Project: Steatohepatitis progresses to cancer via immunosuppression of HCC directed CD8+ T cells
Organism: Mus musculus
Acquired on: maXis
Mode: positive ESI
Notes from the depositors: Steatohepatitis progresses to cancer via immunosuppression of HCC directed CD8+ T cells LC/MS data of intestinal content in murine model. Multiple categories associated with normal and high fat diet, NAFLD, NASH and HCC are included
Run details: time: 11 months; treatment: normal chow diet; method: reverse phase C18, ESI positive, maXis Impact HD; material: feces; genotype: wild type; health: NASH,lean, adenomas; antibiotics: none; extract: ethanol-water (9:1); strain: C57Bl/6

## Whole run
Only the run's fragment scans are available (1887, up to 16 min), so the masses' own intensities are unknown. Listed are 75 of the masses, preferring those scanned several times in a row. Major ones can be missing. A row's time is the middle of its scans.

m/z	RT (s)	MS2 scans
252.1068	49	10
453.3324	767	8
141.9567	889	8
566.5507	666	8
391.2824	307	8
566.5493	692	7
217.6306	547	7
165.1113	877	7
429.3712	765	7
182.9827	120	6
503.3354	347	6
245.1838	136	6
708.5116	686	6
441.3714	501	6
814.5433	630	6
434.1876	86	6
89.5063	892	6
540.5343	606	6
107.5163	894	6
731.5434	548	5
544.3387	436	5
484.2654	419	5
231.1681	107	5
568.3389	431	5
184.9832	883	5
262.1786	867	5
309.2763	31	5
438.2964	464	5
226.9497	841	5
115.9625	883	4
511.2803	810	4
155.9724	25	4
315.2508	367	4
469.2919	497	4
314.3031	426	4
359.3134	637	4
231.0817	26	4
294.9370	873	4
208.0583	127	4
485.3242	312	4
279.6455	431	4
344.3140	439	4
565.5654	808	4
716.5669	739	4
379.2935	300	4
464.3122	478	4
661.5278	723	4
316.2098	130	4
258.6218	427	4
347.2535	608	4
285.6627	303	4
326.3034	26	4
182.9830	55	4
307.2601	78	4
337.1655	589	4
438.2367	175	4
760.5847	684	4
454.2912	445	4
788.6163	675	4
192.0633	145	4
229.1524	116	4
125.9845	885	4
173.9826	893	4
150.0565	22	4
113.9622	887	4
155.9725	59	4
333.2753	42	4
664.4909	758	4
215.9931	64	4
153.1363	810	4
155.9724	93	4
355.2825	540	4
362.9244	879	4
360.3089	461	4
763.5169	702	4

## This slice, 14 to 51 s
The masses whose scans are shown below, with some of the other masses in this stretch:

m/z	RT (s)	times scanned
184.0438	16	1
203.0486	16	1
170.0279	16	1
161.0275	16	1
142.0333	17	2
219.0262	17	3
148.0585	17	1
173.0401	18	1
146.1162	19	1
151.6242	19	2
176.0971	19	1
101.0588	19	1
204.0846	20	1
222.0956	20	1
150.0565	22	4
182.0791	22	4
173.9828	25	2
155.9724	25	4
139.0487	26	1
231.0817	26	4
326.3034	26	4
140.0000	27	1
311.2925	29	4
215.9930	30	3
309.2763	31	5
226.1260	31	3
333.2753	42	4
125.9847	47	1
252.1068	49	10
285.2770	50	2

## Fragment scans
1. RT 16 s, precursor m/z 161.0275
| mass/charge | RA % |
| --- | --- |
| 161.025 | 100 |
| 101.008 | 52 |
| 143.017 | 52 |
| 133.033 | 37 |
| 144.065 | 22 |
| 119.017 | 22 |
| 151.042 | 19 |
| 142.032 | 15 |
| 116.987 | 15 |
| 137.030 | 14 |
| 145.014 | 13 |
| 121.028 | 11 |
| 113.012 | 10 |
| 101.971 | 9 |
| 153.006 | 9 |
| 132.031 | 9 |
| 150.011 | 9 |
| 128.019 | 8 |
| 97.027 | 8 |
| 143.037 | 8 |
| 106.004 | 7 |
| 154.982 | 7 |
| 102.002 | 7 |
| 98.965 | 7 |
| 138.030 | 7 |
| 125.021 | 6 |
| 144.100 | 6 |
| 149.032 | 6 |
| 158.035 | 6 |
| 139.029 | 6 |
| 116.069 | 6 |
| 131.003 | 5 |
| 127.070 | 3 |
Losses from the precursor: H2O to 143.017, CO to 133.033, C2H2O to 119.017.

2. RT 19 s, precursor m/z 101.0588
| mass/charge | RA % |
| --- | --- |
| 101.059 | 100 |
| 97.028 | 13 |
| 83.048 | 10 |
The ion is C5H9O2+. A better scan would help confirm this.

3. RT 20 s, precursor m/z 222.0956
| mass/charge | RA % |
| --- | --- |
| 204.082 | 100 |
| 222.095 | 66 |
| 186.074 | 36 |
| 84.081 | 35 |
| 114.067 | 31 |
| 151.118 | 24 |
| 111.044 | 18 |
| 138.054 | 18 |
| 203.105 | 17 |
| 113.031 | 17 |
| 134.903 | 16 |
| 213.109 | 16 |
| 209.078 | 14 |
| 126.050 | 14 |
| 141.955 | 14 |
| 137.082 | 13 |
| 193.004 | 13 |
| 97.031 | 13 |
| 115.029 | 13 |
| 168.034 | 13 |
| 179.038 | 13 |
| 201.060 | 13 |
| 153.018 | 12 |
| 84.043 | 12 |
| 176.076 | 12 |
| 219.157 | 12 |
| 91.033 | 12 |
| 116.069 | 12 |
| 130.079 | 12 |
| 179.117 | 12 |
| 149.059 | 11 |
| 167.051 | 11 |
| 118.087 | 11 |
The ion is C8H16NO6+. A better scan would help confirm this.

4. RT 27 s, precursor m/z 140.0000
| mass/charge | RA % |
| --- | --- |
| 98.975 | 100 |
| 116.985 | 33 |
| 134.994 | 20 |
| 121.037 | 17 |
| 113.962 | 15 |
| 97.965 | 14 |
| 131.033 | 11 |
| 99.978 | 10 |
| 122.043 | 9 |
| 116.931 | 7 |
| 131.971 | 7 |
Reads as inorganic or metal-containing ion.

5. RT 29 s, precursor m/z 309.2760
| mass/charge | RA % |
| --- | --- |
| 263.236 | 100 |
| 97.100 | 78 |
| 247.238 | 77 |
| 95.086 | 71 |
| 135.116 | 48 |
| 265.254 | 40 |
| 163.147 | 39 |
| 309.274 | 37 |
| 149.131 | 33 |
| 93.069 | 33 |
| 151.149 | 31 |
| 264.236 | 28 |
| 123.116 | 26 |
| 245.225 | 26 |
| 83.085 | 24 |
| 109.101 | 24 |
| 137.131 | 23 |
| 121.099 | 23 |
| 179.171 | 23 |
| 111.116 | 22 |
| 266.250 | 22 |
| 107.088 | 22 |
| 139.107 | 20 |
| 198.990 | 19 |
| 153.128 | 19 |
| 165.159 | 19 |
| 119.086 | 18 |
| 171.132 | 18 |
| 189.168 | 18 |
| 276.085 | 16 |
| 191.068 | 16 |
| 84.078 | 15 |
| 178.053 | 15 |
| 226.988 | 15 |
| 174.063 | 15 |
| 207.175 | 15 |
A weak lead: FA 18:2 ethyl ester, C20H36O2, [M+H]+.
Annotated peaks:
  265.254 C18H33O+ (loss of C2H4O)
  263.236 C18H31O+ (loss of C2H6O)
  245.225 C18H29+
  207.175 C14H23O+ (loss of C6H14O)
  163.147 C12H19+ (loss of C8H18O2)
  153.128 C10H17O+ (loss of C10H20O)
  151.149 C11H19+ (loss of C9H18O2)
  149.131 C11H17+ (loss of C9H20O2)
  137.131 C10H17+ (loss of C10H20O2)
  135.116 C10H15+ (loss of C10H22O2)
  123.116 C9H15+ (loss of C11H22O2)
  119.086 C9H11+
  111.116 C8H15+ (loss of C12H22O2)
  109.101 C8H13+
  97.100 C7H13+
  95.086 C7H11+
  93.069 C7H9+
  83.085 C6H11+

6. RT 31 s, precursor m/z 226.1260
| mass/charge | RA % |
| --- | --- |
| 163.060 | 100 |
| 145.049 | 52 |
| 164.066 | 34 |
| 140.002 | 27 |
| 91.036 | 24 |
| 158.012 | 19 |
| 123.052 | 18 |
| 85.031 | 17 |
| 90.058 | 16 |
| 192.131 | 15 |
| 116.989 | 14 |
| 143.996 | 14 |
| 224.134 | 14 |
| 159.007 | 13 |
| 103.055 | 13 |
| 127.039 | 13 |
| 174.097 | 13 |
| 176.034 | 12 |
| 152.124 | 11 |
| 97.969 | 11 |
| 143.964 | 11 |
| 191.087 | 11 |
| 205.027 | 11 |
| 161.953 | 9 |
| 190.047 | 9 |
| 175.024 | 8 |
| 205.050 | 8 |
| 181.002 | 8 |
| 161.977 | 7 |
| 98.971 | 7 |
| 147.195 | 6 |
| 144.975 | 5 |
Ion formula probably C8H20NO6+. A better scan would help confirm this.

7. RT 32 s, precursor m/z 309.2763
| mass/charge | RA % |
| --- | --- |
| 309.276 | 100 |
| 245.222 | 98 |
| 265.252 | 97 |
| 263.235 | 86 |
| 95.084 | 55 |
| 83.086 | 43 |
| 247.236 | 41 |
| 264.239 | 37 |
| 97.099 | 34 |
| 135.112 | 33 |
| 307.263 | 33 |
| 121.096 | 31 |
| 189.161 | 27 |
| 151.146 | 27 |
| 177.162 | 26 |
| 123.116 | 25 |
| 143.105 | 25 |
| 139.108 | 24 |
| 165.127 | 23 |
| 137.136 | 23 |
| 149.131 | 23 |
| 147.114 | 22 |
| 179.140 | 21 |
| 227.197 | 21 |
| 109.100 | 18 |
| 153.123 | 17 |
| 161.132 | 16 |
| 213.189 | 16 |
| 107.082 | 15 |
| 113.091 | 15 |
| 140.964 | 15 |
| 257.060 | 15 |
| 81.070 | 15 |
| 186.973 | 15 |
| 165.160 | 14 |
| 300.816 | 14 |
The ion is C20H37O2+.

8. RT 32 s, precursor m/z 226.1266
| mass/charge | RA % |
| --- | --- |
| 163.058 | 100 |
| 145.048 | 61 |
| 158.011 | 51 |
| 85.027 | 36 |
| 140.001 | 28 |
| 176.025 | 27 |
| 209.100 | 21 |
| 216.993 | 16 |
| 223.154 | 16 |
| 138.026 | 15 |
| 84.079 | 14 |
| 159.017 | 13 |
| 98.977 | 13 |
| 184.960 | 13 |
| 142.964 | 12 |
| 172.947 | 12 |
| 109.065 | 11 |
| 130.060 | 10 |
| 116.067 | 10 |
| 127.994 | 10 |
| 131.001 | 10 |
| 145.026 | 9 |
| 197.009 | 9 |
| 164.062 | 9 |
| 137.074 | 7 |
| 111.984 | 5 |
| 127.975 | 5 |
The ion is C8H20NO6+. A better scan would help confirm this. Much of the strong signal is not assigned to this ion.

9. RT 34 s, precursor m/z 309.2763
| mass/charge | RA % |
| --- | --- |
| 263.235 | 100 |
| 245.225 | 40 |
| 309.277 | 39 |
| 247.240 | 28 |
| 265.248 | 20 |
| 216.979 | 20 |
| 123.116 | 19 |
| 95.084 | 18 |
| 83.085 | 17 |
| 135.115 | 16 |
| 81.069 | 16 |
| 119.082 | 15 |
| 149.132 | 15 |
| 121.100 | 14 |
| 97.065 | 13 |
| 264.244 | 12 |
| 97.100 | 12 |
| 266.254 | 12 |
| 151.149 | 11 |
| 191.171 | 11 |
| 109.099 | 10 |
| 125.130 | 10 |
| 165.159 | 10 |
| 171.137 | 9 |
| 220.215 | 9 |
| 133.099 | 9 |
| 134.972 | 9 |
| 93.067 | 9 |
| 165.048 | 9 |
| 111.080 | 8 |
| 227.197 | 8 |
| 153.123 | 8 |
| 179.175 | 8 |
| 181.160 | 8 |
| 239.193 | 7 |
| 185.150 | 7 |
A weak lead: FA 18:2 ethyl ester, C20H36O2, [M+H]+.
Annotated peaks:
  309.277 precursor
  263.235 C18H31O+ (loss of C2H6O)
  247.240 C18H31+ (loss of C2H6O2)
  245.225 C18H29+
  181.160 C12H21O+ (loss of C8H16O)
  171.137 C10H19O2+ (loss of C10H18)
  151.149 C11H19+ (loss of C9H18O2)
  149.132 C11H17+ (loss of C9H20O2)
  135.115 C10H15+ (loss of C10H22O2)
  123.116 C9H15+ (loss of C11H22O2)
  121.100 C9H13+ (loss of C11H24O2)
  111.080 C7H11O+ (loss of C13H26O)
  97.100 C7H13+
  97.065 C6H9O+
  95.084 C7H11+
  83.085 C6H11+
  81.069 C6H9+

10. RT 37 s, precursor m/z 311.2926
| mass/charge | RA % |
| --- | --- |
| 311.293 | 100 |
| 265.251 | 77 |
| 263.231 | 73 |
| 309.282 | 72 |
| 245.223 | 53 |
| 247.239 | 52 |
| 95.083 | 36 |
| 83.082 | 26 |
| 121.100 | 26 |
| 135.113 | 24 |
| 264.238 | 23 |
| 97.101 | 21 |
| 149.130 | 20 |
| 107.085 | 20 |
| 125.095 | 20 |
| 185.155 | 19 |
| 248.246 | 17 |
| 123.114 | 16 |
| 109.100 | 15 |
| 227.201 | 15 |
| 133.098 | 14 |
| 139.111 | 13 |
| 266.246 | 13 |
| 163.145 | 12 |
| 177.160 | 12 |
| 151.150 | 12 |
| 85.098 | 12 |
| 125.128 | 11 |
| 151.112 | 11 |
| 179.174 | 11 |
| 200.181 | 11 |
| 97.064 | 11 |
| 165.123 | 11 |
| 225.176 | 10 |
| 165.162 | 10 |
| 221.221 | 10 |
The ion is C20H39O2+. A better scan would help confirm this.

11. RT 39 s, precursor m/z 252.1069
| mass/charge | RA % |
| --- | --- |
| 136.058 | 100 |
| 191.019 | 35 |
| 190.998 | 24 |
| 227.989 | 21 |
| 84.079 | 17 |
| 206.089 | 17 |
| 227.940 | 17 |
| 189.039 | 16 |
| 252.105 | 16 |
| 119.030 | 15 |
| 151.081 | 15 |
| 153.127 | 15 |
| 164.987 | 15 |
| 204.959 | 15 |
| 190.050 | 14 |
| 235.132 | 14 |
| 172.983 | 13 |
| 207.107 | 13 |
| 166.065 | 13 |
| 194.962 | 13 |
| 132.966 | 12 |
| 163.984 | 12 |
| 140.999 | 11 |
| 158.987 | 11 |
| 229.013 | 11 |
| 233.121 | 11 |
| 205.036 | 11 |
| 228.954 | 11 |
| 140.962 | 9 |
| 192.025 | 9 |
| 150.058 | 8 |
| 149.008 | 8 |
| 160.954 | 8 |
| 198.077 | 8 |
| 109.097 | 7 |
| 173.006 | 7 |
The ion is C10H14N5O3+. A better scan would help confirm this. Much of the strong signal is not assigned to this ion.

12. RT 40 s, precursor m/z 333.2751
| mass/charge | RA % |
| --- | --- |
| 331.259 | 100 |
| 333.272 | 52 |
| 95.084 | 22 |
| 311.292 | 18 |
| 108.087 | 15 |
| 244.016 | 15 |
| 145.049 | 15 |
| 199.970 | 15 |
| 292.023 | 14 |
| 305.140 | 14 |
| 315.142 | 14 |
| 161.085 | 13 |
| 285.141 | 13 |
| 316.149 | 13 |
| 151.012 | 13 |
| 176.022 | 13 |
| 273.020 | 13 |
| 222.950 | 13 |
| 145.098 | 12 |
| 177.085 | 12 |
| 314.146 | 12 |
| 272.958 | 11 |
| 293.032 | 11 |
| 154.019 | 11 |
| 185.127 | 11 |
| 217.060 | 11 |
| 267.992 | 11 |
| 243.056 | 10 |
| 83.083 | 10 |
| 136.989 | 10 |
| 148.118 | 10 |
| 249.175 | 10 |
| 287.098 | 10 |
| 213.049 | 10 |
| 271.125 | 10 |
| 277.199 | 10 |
Candidate ion formulas, none certain: C17H37N2O4+, score 0.16.

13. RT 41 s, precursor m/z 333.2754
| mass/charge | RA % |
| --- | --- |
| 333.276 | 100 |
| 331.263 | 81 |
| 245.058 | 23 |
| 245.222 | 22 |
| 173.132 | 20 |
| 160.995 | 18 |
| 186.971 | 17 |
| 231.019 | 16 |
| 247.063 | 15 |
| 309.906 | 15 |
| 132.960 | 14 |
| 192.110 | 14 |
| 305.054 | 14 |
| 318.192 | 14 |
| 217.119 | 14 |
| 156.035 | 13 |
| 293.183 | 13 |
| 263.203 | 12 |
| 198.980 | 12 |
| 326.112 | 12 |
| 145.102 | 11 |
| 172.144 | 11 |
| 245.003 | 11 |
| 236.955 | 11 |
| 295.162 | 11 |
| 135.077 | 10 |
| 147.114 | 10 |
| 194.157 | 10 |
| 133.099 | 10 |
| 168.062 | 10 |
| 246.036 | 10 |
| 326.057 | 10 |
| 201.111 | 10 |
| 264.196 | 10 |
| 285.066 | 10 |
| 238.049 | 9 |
Ion formula probably C22H37O2+. A better scan would help confirm this. Much of the strong signal is not assigned to this ion.

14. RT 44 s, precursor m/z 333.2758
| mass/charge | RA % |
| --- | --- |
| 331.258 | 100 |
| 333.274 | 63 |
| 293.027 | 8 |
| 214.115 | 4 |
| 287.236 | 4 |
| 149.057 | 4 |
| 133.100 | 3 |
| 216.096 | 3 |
The ion is C20H38NaO2+. Another ion of the same compound would help confirm this.

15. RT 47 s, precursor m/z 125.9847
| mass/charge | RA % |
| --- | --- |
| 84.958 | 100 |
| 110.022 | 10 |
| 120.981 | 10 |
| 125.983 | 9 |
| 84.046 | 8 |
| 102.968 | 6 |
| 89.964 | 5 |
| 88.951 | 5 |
Reads as inorganic or metal-containing ion.

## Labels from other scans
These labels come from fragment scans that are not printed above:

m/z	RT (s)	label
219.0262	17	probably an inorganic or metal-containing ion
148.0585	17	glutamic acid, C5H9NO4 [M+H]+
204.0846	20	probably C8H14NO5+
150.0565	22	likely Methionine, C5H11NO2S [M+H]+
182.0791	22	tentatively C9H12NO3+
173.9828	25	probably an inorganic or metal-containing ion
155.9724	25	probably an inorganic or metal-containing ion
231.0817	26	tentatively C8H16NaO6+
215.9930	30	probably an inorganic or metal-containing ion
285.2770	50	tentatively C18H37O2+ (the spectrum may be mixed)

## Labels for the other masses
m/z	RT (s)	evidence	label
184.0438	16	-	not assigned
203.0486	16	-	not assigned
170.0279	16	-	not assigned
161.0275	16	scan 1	not assigned
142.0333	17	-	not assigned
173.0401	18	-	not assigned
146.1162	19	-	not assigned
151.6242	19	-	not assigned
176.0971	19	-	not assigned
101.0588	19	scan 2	probably C5H9O2+
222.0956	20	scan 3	probably C8H16NO6+
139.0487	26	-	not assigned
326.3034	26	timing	probably [M+NH4]+ of the molecule that gives 309.2763 (tentatively FA 18:2 ethyl ester)
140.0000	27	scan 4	probably an inorganic or metal-containing ion
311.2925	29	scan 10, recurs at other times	probably C20H39O2+ (perhaps background, or a peak's tail)
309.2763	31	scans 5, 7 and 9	tentatively FA 18:2 ethyl ester, C20H36O2 [M+H]+
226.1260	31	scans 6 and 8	tentatively C8H20NO6+
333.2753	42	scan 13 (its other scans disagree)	tentatively C22H37O2+ (the spectrum may be mixed)
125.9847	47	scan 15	probably an inorganic or metal-containing ion
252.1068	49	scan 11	probably C10H14N5O3+ (the spectrum may be mixed)

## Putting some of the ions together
- At 31 s, 2 masses probably come from one molecule, tentatively FA 18:2 ethyl ester (C20H36O2): 309.2763 [M+H]+ and 326.3034 [M+NH4]+.